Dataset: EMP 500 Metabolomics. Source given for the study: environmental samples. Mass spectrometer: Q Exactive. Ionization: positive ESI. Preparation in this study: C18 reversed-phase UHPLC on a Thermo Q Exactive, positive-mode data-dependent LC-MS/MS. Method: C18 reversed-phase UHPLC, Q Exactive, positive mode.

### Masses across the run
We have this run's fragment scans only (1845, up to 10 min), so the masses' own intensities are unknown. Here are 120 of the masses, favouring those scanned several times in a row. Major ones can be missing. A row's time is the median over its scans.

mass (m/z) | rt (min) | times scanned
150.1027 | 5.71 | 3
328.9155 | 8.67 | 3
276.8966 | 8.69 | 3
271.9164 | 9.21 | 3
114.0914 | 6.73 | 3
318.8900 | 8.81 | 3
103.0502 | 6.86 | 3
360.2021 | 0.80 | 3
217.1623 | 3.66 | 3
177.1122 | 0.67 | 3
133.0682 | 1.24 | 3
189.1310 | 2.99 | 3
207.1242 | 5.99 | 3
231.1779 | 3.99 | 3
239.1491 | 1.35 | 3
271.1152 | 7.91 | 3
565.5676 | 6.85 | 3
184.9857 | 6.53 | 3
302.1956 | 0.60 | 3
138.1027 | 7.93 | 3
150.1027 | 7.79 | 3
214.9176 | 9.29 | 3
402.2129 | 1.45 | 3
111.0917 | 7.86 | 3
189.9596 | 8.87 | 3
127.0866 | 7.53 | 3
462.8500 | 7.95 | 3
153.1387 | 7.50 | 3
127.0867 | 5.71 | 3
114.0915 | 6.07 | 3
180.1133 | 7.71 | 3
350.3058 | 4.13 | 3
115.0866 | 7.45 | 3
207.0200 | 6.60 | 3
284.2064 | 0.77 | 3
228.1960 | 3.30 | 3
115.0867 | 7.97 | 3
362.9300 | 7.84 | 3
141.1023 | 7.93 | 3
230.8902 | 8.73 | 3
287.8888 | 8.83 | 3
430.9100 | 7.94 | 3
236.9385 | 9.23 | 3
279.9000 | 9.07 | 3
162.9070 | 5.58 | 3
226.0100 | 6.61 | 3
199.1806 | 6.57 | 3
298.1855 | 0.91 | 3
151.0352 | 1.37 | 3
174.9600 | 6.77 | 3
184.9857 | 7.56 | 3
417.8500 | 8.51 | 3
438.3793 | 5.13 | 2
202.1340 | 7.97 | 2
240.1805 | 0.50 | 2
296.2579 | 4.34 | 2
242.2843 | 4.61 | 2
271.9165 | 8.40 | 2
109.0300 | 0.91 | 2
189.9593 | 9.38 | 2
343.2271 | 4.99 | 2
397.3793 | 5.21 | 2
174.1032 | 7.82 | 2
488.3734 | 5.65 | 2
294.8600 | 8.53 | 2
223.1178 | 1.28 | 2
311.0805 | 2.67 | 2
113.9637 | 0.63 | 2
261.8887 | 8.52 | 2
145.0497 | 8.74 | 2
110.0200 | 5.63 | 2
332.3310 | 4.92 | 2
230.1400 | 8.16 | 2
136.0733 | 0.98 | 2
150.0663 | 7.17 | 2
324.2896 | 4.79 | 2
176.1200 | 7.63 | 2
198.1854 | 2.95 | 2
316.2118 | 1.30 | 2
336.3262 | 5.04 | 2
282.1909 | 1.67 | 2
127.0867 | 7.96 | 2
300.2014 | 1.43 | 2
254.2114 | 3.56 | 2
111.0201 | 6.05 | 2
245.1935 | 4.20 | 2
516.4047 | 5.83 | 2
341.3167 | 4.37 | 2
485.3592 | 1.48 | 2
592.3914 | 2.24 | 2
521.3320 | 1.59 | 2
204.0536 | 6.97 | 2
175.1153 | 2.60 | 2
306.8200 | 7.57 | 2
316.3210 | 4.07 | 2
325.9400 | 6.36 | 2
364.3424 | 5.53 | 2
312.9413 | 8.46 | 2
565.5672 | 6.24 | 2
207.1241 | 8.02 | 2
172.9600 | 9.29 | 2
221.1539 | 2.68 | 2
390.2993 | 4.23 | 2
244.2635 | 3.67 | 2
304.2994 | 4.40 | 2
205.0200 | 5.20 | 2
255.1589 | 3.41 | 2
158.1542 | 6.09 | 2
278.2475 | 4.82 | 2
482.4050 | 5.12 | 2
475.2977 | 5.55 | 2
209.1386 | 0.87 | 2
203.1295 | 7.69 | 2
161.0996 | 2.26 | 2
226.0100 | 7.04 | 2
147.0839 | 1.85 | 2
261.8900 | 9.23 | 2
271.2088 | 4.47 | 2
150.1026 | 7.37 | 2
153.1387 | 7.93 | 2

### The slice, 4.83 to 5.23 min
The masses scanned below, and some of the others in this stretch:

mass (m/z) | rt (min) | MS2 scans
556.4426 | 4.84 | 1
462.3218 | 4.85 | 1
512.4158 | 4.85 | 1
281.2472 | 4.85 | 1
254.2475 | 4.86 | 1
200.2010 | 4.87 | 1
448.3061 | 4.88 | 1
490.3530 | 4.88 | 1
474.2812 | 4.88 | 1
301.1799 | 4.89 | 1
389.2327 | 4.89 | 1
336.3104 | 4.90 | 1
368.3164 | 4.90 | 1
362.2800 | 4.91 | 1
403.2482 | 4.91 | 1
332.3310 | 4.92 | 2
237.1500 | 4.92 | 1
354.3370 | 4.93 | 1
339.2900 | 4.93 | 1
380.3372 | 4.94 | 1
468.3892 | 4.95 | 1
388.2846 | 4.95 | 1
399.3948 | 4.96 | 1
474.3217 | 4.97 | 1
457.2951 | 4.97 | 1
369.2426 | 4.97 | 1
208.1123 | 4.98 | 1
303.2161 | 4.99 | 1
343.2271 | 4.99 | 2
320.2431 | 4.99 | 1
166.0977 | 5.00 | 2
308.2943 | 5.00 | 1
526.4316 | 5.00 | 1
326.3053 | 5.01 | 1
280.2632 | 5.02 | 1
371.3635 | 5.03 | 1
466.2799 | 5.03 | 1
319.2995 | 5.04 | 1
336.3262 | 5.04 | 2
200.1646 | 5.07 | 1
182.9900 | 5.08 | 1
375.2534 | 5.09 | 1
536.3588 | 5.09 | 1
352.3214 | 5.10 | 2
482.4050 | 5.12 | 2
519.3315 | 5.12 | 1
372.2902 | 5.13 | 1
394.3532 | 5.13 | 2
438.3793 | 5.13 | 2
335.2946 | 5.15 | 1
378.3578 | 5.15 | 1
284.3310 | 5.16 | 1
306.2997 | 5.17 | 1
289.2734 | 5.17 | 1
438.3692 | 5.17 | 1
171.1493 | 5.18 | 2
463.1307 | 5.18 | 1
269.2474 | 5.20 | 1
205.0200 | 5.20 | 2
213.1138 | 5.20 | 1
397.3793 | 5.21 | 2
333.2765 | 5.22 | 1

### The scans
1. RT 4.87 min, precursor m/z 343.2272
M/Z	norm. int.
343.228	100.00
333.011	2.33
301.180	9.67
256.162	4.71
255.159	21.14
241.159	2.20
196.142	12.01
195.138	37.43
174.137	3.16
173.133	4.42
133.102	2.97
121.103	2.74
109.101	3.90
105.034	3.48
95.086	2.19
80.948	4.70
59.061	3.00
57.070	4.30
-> Likely formula C22H30O3 ([M+H]+, ion C22H31O3+).
Peaks: 57.070 = C4H9+; 95.086 = C7H11+; 105.034 = C7H5O+; 109.101 = C8H13+; 133.102 = C10H13+; 173.133 = C13H17+; 195.138 = C12H19O2+; 241.159 = C17H21O+; 301.180 = C19H25O3+; 343.228 = C22H31O3+ (precursor)

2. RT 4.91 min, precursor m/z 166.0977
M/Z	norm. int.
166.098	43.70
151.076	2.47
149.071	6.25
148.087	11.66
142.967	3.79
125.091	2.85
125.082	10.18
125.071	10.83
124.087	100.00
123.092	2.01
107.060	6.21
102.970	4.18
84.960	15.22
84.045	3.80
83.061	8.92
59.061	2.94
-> Likely formula C8H11N3O ([M+H]+, ion C8H12N3O+).
Chance of each structure for C8H11N3O [M+H]+: N-(2,5-dimethylpyrimidin-4-yl)acetamide, CC(=O)Nc1nc(C)ncc1C (in silico), p=0.09; CC(=O)Nc1cnc(C)nc1C (in silico), p=0.04; CC(=O)Nc1nc(C)cnc1C (in silico), p=0.04; other, p=0.83
Peaks: 83.061 = C4H7N2+; 107.060 = C6H7N2+; 124.087 = C6H10N3+; 125.071 = C6H9N2O+; 148.087 = C8H10N3+; 149.071 = C8H9N2O+; 166.098 = C8H12N3O+ (precursor)

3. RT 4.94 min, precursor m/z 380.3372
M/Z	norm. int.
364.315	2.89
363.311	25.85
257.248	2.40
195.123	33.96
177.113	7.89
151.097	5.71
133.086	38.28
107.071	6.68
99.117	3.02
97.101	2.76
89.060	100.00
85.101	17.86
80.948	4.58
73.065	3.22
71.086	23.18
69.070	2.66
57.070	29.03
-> [M+NH4]+ of C20H42O5; probably 3,6,9,12-Tetraoxatetracosan-1-ol, CCCCCCCCCCCCOCCOCCOCCOCCO or a near isomer. Likely class: Organooxygen compounds.
Peaks: 57.070 = C4H9+; 71.086 = C5H11+; 85.101 = C6H13+; 107.071 = C4H11O3+; 151.097 = C6H15O4+; 195.123 = C8H19O5+; 363.311 = C20H43O5+

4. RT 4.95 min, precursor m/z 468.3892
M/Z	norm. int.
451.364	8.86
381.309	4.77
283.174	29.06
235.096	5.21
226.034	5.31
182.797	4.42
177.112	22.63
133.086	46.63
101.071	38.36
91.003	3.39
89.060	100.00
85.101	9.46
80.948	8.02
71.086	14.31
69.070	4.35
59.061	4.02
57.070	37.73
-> [M+NH4]+ of C24H50O7; a weak lead is Hexaethylene glycol monododecyl ether, CCCCCCCCCCCCOCCOCCOCCOCCOCCOCCO or something close to it. Likely class: Organooxygen compounds.
Peaks: 57.070 = C4H9+; 69.070 = C5H9+; 71.086 = C5H11+; 85.101 = C6H13+; 451.364 = C24H51O7+

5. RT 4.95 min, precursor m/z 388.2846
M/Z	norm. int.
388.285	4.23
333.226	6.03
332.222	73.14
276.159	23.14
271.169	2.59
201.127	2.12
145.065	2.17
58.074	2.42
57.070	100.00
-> Likely formula C24H37NO3 ([M+H]+, ion C24H38NO3+).
Peaks: 57.070 = C4H9+; 276.159 = C16H22NO3+; 332.222 = C20H30NO3+; 388.285 = C24H38NO3+ (precursor)

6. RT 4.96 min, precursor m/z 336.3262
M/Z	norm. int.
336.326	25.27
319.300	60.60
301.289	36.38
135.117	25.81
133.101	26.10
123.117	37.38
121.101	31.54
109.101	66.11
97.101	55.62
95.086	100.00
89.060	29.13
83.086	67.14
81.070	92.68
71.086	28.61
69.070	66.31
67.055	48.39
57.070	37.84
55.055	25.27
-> Ion formula C22H42NO+; adduct and structure open.
Peaks: 55.055 = C4H7+; 57.070 = C4H9+; 67.055 = C5H7+; 69.070 = C5H9+; 71.086 = C5H11+; 81.070 = C6H9+; 83.086 = C6H11+; 95.086 = C7H11+; 97.101 = C7H13+; 109.101 = C8H13+; 121.101 = C9H13+; 123.117 = C9H15+; 133.101 = C10H13+; 135.117 = C10H15+; 301.289 = C22H37+; 319.300 = C22H39O+; 336.326 = C22H42NO+ (precursor)

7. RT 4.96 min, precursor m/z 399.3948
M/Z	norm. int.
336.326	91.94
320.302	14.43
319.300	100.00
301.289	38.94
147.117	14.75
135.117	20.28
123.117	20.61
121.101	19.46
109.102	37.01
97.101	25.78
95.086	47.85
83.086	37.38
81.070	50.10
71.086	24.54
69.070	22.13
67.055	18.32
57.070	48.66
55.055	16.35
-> Ion formula probably C24H51N2O2+. Another ion of the same compound would help confirm this.
Peaks: 55.055 = C4H7+; 57.070 = C4H9+; 67.055 = C5H7+; 69.070 = C5H9+; 71.086 = C5H11+; 81.070 = C6H9+; 83.086 = C6H11+; 95.086 = C7H11+; 97.101 = C7H13+; 109.102 = C8H13+; 121.101 = C9H13+; 123.117 = C9H15+; 135.117 = C10H15+; 147.117 = C11H15+; 336.326 = C22H42NO+

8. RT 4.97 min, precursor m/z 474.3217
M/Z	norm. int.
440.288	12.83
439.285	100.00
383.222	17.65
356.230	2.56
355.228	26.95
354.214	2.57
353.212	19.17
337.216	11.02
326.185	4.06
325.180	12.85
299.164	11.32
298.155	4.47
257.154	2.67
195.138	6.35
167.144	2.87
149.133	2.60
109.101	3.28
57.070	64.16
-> Likely formula C28H40O5 ([M+NH4]+, ion C28H44NO5+).
Peaks: 57.070 = C4H9+; 195.138 = C12H19O2+; 299.164 = C19H23O3+; 355.228 = C23H31O3+; 439.285 = C28H39O4+

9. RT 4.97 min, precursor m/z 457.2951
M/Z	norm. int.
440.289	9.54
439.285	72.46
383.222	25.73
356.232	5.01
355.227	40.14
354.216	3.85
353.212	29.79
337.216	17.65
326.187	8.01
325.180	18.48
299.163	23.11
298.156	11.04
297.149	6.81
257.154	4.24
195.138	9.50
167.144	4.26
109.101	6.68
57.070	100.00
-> Comes out with scan 8, and together they fit one molecule, C28H40O5, as [M+NH4]+ there and [M+H]+ here. The ion is then C28H41O5+.
Peaks: 57.070 = C4H9+; 109.101 = C8H13+; 167.144 = C11H19O+; 195.138 = C12H19O2+; 257.154 = C17H21O2+; 297.149 = C19H21O3+; 298.156 = C19H22O3+•; 299.163 = C19H23O3+; 325.180 = C21H25O3+; 337.216 = C23H29O2+; 353.212 = C23H29O3+; 355.227 = C23H31O3+; 383.222 = C24H31O4+; 439.285 = C28H39O4+

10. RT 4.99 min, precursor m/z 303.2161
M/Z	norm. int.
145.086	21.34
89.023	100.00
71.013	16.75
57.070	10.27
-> Tentatively dibutyl 2-butoxybutanedioate, CCCCOC(=O)CC(OCCCC)C(=O)OCCCC (C16H30O5, [M+H]+).
Chance of each structure for C16H30O5 [M+H]+: dibutyl 2-butoxybutanedioate, CCCCOC(=O)CC(OCCCC)C(=O)OCCCC, p=0.60; bis(2-methylpropyl) 2-(2-methylpropoxy)butanedioate, CC(C)COC(=O)CC(OCC(C)C)C(=O)OCC(C)C, p=0.09; other, p=0.31
Peaks: 57.070 = C4H9+; 71.013 = C3H3O2+; 89.023 = C3H5O3+; 145.086 = C7H13O3+

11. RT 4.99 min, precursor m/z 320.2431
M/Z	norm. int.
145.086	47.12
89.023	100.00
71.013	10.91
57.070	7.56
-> Comes out with scan 10, and together they fit one molecule, C16H30O5, as [M+H]+ there and [M+NH4]+ here. The ion is then C16H34NO5+.
Peaks: 57.070 = C4H9+; 71.013 = C3H3O2+; 89.023 = C3H5O3+; 145.086 = C7H13O3+

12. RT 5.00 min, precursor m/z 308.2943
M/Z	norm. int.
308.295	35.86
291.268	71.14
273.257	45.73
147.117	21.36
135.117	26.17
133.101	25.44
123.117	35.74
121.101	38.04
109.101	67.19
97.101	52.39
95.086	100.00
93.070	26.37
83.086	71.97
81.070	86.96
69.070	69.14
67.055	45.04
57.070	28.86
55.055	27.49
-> Ion formula C20H38NO+; adduct and structure open.
Peaks: 55.055 = C4H7+; 57.070 = C4H9+; 67.055 = C5H7+; 69.070 = C5H9+; 81.070 = C6H9+; 83.086 = C6H11+; 93.070 = C7H9+; 95.086 = C7H11+; 97.101 = C7H13+; 109.101 = C8H13+; 121.101 = C9H13+; 123.117 = C9H15+; 133.101 = C10H13+; 135.117 = C10H15+; 147.117 = C11H15+; 273.257 = C20H33+; 291.268 = C20H35O+; 308.295 = C20H38NO+ (precursor)

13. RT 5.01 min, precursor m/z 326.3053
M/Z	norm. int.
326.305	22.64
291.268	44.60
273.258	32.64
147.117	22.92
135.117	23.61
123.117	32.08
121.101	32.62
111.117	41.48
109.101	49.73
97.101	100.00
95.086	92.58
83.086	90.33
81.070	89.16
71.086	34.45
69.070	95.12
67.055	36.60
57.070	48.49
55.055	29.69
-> Ion formula C20H40NO2+; adduct and structure open.
Peaks: 55.055 = C4H7+; 57.070 = C4H9+; 67.055 = C5H7+; 69.070 = C5H9+; 71.086 = C5H11+; 81.070 = C6H9+; 83.086 = C6H11+; 95.086 = C7H11+; 97.101 = C7H13+; 109.101 = C8H13+; 111.117 = C8H15+; 121.101 = C9H13+; 123.117 = C9H15+; 135.117 = C10H15+; 147.117 = C11H15+; 273.258 = C20H33+; 291.268 = C20H35O+; 326.305 = C20H40NO2+ (precursor)

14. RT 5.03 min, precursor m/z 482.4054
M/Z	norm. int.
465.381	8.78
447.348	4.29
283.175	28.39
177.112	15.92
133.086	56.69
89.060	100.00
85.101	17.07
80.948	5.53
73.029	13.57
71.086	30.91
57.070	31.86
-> Likely formula C25H52O7 ([M+NH4]+, ion C25H56NO7+). Likely class: Organooxygen compounds.
Peaks: 57.070 = C4H9+; 71.086 = C5H11+; 73.029 = C3H5O2+; 85.101 = C6H13+; 283.175 = C12H27O7+; 465.381 = C25H53O7+

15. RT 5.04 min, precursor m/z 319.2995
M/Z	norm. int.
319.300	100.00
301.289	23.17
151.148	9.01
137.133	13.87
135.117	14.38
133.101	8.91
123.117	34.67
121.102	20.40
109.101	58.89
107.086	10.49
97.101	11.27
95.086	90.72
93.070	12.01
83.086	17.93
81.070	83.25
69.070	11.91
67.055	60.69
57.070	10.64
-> Ion formula C22H39O+; adduct and structure open. Likely class: Fatty Acyls.
Peaks: 57.070 = C4H9+; 67.055 = C5H7+; 69.070 = C5H9+; 81.070 = C6H9+; 83.086 = C6H11+; 93.070 = C7H9+; 95.086 = C7H11+; 97.101 = C7H13+; 107.086 = C8H11+; 109.101 = C8H13+; 121.102 = C9H13+; 123.117 = C9H15+; 133.101 = C10H13+; 135.117 = C10H15+; 137.133 = C10H17+; 151.148 = C11H19+; 301.289 = C22H37+; 319.300 = C22H39O+ (precursor)

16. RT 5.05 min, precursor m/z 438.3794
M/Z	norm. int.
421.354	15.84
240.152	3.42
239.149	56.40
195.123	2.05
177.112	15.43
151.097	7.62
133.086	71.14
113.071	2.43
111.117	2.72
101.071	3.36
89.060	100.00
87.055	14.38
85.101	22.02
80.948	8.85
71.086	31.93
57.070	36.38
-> Likely formula C23H48O6 ([M+NH4]+, ion C23H52NO6+). Likely class: Organooxygen compounds.
Peaks: 57.070 = C4H9+; 71.086 = C5H11+; 85.101 = C6H13+; 151.097 = C6H15O4+; 239.149 = C10H23O6+; 421.354 = C23H49O6+

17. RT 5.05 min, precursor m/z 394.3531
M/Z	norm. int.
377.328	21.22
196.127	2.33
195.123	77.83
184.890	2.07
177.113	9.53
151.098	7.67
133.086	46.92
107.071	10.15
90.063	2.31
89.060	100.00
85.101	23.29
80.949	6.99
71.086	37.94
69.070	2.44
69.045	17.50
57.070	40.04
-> Likely formula C21H44O5 ([M+NH4]+, ion C21H48NO5+). Likely class: Organooxygen compounds.
Peaks: 57.070 = C4H9+; 71.086 = C5H11+; 85.101 = C6H13+; 107.071 = C4H11O3+; 151.098 = C6H15O4+; 195.123 = C8H19O5+; 377.328 = C21H45O5+

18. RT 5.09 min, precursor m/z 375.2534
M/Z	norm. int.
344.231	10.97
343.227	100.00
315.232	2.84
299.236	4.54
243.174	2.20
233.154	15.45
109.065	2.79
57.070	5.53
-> Ion formula C23H35O4+; adduct and structure open. Likely class: Organooxygen compounds.
Peaks: 57.070 = C4H9+; 233.154 = C15H21O2+; 299.236 = C21H31O+; 343.227 = C22H31O3+

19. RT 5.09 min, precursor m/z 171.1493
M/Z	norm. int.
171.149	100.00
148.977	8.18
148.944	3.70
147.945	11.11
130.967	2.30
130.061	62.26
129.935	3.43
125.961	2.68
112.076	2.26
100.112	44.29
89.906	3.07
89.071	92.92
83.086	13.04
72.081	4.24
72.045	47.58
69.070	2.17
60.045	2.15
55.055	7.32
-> Likely formula C9H18N2O ([M+H]+, ion C9H19N2O+).
Peaks: 55.055 = C4H7+; 72.045 = C3H6NO+; 72.081 = C4H10N+; 83.086 = C6H11+; 89.071 = C3H9N2O+; 100.112 = C6H14N+; 171.149 = C9H19N2O+ (precursor)

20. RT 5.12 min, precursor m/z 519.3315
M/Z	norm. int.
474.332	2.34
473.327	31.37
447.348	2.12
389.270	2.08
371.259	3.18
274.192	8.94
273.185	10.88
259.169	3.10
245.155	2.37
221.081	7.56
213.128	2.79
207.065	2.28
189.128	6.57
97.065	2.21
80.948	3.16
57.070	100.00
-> Ion formula probably C30H47O7+.
Peaks: 57.070 = C4H9+; 189.128 = C13H17O+; 221.081 = C12H13O4+; 273.185 = C18H25O2+; 473.327 = C29H45O5+

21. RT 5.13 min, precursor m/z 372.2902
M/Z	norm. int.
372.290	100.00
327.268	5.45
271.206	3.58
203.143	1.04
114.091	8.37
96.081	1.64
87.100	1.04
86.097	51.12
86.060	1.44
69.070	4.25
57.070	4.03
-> Ion formula C24H38NO2+; adduct and structure open.
Peaks: 57.070 = C4H9+; 69.070 = C5H9+; 86.097 = C5H12N+; 114.091 = C6H12NO+; 271.206 = C19H27O+; 327.268 = C23H35O+; 372.290 = C24H38NO2+ (precursor)

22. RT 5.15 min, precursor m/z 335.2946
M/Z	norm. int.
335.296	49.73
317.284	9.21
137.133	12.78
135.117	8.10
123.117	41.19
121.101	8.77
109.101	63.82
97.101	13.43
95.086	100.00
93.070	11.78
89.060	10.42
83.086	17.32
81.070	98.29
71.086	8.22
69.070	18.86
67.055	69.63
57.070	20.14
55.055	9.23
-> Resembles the [M+H-H2O]+ spectrum of FA 20:2;O (m/z 307.2632); the precursor differs by +C2H4. Ion formula C22H39O2+. Most simply C2H4 more (chain two carbons longer, or two methyls), position undetermined.
Peaks: 55.055 = C4H7+; 57.070 = C4H9+; 67.055 = C5H7+; 69.070 = C5H9+; 71.086 = C5H11+; 81.070 = C6H9+; 83.086 = C6H11+; 93.070 = C7H9+; 95.086 = C7H11+; 97.101 = C7H13+; 109.101 = C8H13+; 121.101 = C9H13+; 123.117 = C9H15+; 135.117 = C10H15+; 137.133 = C10H17+; 317.284 = C22H37O+; 335.296 = C22H39O2+ (precursor)

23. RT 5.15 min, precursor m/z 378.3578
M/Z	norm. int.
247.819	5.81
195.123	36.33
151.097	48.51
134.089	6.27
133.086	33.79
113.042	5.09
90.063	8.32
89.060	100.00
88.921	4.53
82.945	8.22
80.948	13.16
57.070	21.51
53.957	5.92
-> Likely formula C21H44O4 ([M+NH4]+, ion C21H48NO4+). Likely class: Organooxygen compounds.
Chance of each structure for C21H44O4 [M+NH4]+: 2-[2-(2-pentadecoxyethoxy)ethoxy]ethanol, CCCCCCCCCCCCCCCOCCOCCOCCO, p=0.48; other, p=0.52
Peaks: 57.070 = C4H9+; 151.097 = C6H15O4+

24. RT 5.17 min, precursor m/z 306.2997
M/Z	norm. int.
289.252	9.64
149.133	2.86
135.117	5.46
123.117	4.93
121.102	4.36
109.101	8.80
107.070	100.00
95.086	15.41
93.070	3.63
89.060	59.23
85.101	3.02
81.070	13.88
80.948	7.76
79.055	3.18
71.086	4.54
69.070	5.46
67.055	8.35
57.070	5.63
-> Likely formula C17H36O3 ([M+NH4]+, ion C17H40NO3+).
Chance of each structure for C17H36O3 [M+NH4]+: 2-(2-tridecoxyethoxy)ethanol, CCCCCCCCCCCCCOCCOCCO, p=0.15; other, p=0.85
Peaks: 57.070 = C4H9+; 67.055 = C5H7+; 69.070 = C5H9+; 71.086 = C5H11+; 81.070 = C6H9+; 95.086 = C7H11+; 107.070 = C4H11O3+; 109.101 = C8H13+; 121.102 = C9H13+; 123.117 = C9H15+; 135.117 = C10H15+

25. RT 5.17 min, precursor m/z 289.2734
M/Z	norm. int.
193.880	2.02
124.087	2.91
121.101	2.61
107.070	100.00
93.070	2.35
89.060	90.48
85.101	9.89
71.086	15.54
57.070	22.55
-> Comes out with scan 24, and the two masses fit one molecule, C17H36O3, as [M+NH4]+ there and [M+H]+ here. So this ion is probably C17H37O3+.
Chance of each structure for C17H36O3 [M+H]+: 2-(2-tridecoxyethoxy)ethanol, CCCCCCCCCCCCCOCCOCCO, p=0.27; other, p=0.73
Peaks: 57.070 = C4H9+; 71.086 = C5H11+; 85.101 = C6H13+; 107.070 = C4H11O3+

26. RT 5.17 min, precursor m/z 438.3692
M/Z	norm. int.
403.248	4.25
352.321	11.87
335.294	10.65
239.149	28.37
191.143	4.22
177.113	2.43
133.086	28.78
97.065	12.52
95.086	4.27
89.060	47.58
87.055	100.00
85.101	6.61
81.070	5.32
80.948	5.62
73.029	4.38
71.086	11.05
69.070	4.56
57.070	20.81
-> Small ions: 133.086 C6H13O3+, 97.065 C6H9O+, 89.060 C4H9O2+, 87.055 C3H7N2O+, 85.101 C6H13+, 81.070 C6H9+, 71.086 C5H11+, 57.070 C4H9+. Commonly read as 133.086 (polyethylene glycol unit), 89.060 (polyethylene glycol unit), though other structures fit.

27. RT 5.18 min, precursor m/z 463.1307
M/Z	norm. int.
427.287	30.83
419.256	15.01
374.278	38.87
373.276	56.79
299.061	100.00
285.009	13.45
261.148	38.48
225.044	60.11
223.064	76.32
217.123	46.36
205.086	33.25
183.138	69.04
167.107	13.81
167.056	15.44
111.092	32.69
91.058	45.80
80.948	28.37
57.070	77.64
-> Likely siloxane background ion.

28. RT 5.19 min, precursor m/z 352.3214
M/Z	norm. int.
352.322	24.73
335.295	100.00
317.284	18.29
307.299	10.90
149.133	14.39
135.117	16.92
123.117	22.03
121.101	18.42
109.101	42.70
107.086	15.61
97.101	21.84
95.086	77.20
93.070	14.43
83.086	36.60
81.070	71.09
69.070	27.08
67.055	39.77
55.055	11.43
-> Tentatively the lipid FA 22:3 (C22H38O2, [M+NH4]+).
Peaks: 55.055 = C4H7+; 67.055 = C5H7+; 69.070 = C5H9+; 81.070 = C6H9+; 83.086 = C6H11+; 93.070 = C7H9+; 95.086 = C7H11+; 97.101 = C7H13+; 107.086 = C8H11+; 109.101 = C8H13+; 121.101 = C9H13+; 123.117 = C9H15+; 135.117 = C10H15+; 149.133 = C11H17+; 307.299 = C21H39O+; 317.284 = C22H37O+; 335.295 = C22H39O2+; 352.322 = C22H42NO2+ (precursor)

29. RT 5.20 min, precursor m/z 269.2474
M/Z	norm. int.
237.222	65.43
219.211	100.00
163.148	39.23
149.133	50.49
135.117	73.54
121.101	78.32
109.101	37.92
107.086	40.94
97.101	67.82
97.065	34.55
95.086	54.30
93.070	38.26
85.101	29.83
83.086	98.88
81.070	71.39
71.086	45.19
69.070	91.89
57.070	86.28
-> Ion formula C17H33O2+; adduct and structure open. Likely class: Fatty Acyls.
Chance of each structure for C17H34O3 [M+H-H2O]+: methyl 7-hydroxyhexadecanoate, CCCCCCCCCC(O)CCCCCC(=O)OC, p=0.07; methyl 10-hydroxyhexadecanoate, CCCCCCC(O)CCCCCCCCC(=O)OC, p=0.07; methyl 8-hydroxyhexadecanoate, CCCCCCCCC(O)CCCCCCC(=O)OC, p=0.06; methyl 6-hydroxyhexadecanoate, CCCCCCCCCCC(O)CCCCC(=O)OC, p=0.05; methyl 9-hydroxyhexadecanoate, CCCCCCCC(O)CCCCCCCC(=O)OC, p=0.03; other, p=0.72
Peaks: 57.070 = C4H9+; 69.070 = C5H9+; 71.086 = C5H11+; 81.070 = C6H9+; 83.086 = C6H11+; 85.101 = C6H13+; 93.070 = C7H9+; 95.086 = C7H11+; 97.065 = C6H9O+; 97.101 = C7H13+; 107.086 = C8H11+; 109.101 = C8H13+; 121.101 = C9H13+; 135.117 = C10H15+; 219.211 = C16H27+; 237.222 = C16H29O+

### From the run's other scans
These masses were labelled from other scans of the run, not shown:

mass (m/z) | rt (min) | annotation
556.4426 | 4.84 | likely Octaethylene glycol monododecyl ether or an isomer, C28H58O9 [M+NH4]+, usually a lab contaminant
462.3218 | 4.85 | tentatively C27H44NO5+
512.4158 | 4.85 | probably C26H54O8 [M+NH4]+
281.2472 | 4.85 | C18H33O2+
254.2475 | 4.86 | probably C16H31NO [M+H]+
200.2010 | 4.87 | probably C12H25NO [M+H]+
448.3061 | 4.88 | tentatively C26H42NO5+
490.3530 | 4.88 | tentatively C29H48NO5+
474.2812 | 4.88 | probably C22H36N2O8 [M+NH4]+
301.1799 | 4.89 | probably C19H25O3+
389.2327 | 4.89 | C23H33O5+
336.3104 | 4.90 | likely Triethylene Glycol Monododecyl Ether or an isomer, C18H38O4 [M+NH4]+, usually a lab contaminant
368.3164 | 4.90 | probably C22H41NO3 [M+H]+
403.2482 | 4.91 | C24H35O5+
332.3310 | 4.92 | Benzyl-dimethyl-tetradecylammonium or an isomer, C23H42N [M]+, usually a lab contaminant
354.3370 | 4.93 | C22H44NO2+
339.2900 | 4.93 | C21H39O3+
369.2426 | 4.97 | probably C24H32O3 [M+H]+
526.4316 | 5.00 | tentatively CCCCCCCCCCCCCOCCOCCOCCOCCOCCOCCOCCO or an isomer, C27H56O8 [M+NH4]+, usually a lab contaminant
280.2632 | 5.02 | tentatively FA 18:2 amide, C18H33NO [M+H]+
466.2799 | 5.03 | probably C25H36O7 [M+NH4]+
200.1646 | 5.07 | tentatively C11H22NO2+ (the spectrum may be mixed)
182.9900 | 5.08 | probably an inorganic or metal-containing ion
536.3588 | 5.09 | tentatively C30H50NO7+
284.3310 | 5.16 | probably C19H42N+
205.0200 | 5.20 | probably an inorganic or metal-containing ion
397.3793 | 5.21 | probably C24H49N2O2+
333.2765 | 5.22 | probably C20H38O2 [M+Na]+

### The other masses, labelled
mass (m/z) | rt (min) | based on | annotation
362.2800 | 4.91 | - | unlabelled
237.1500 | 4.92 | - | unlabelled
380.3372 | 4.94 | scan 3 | likely 3,6,9,12-Tetraoxatetracosan-1-ol or an isomer, C20H42O5 [M+NH4]+, usually a lab contaminant
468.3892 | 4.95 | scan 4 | tentatively Hexaethylene glycol monododecyl ether or an isomer, C24H50O7 [M+NH4]+, usually a lab contaminant
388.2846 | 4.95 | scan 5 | probably C24H37NO3 [M+H]+
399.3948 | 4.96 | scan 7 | tentatively C24H51N2O2+
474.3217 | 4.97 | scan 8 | probably C28H40O5 [M+NH4]+
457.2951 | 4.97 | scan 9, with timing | probably [M+H]+ of the molecule that gives 474.3217 (C28H40O5)
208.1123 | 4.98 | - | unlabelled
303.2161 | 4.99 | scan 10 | tentatively dibutyl 2-butoxybutanedioate, C16H30O5 [M+H]+, usually a lab contaminant
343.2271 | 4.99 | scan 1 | probably C22H30O3 [M+H]+
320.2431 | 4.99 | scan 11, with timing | probably [M+NH4]+ of the molecule that gives 303.2161 (tentatively dibutyl 2-butoxybutanedioate), usually a lab contaminant
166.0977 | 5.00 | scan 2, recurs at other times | probably C8H11N3O [M+H]+ (perhaps background, or a peak's tail)
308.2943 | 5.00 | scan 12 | C20H38NO+
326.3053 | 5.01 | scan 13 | C20H40NO2+
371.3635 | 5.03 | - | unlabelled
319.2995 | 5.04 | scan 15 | C22H39O+
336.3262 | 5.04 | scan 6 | C22H42NO+
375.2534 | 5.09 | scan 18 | C23H35O4+
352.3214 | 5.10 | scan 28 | tentatively FA 22:3, C22H38O2 [M+NH4]+
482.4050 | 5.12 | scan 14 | probably C25H52O7 [M+NH4]+, in a PEG-type series, so probably a contaminant
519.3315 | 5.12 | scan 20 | tentatively C30H47O7+
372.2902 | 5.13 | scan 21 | C24H38NO2+
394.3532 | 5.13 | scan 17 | probably C21H44O5 [M+NH4]+, in a PEG-type series, so probably a contaminant
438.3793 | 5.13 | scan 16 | probably C23H48O6 [M+NH4]+, in a PEG-type series, so probably a contaminant
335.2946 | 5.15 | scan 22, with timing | probably [M+H]+ of the molecule that gives 352.3214 (tentatively FA 22:3)
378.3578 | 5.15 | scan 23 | probably C21H44O4 [M+NH4]+
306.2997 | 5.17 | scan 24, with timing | probably [M+NH4]+ of the molecule that gives 289.2734 (C17H36O3)
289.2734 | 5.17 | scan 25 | probably C17H36O3 [M+H]+
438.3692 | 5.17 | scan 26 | unlabelled
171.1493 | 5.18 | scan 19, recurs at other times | probably C9H18N2O [M+H]+ (perhaps background, or a peak's tail)
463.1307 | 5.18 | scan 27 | probably a siloxane background ion
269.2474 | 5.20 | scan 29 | C17H33O2+
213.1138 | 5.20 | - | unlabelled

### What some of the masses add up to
- At 4.97 min, 2 masses probably come from one molecule, C28H40O5: 474.3217 [M+NH4]+ and 457.2951 [M+H]+.
- At 4.99 min, 2 masses probably come from one molecule, tentatively dibutyl 2-butoxybutanedioate (C16H30O5), usually a lab contaminant: 303.2161 [M+H]+ and 320.2431 [M+NH4]+.
- At 5.10 min, 2 masses probably come from one molecule, tentatively FA 22:3 (C22H38O2): 352.3214 [M+NH4]+ and 335.2946 [M+H]+.
- At 5.17 min, 2 masses probably come from one molecule, C17H36O3: 289.2734 [M+H]+ and 306.2997 [M+NH4]+.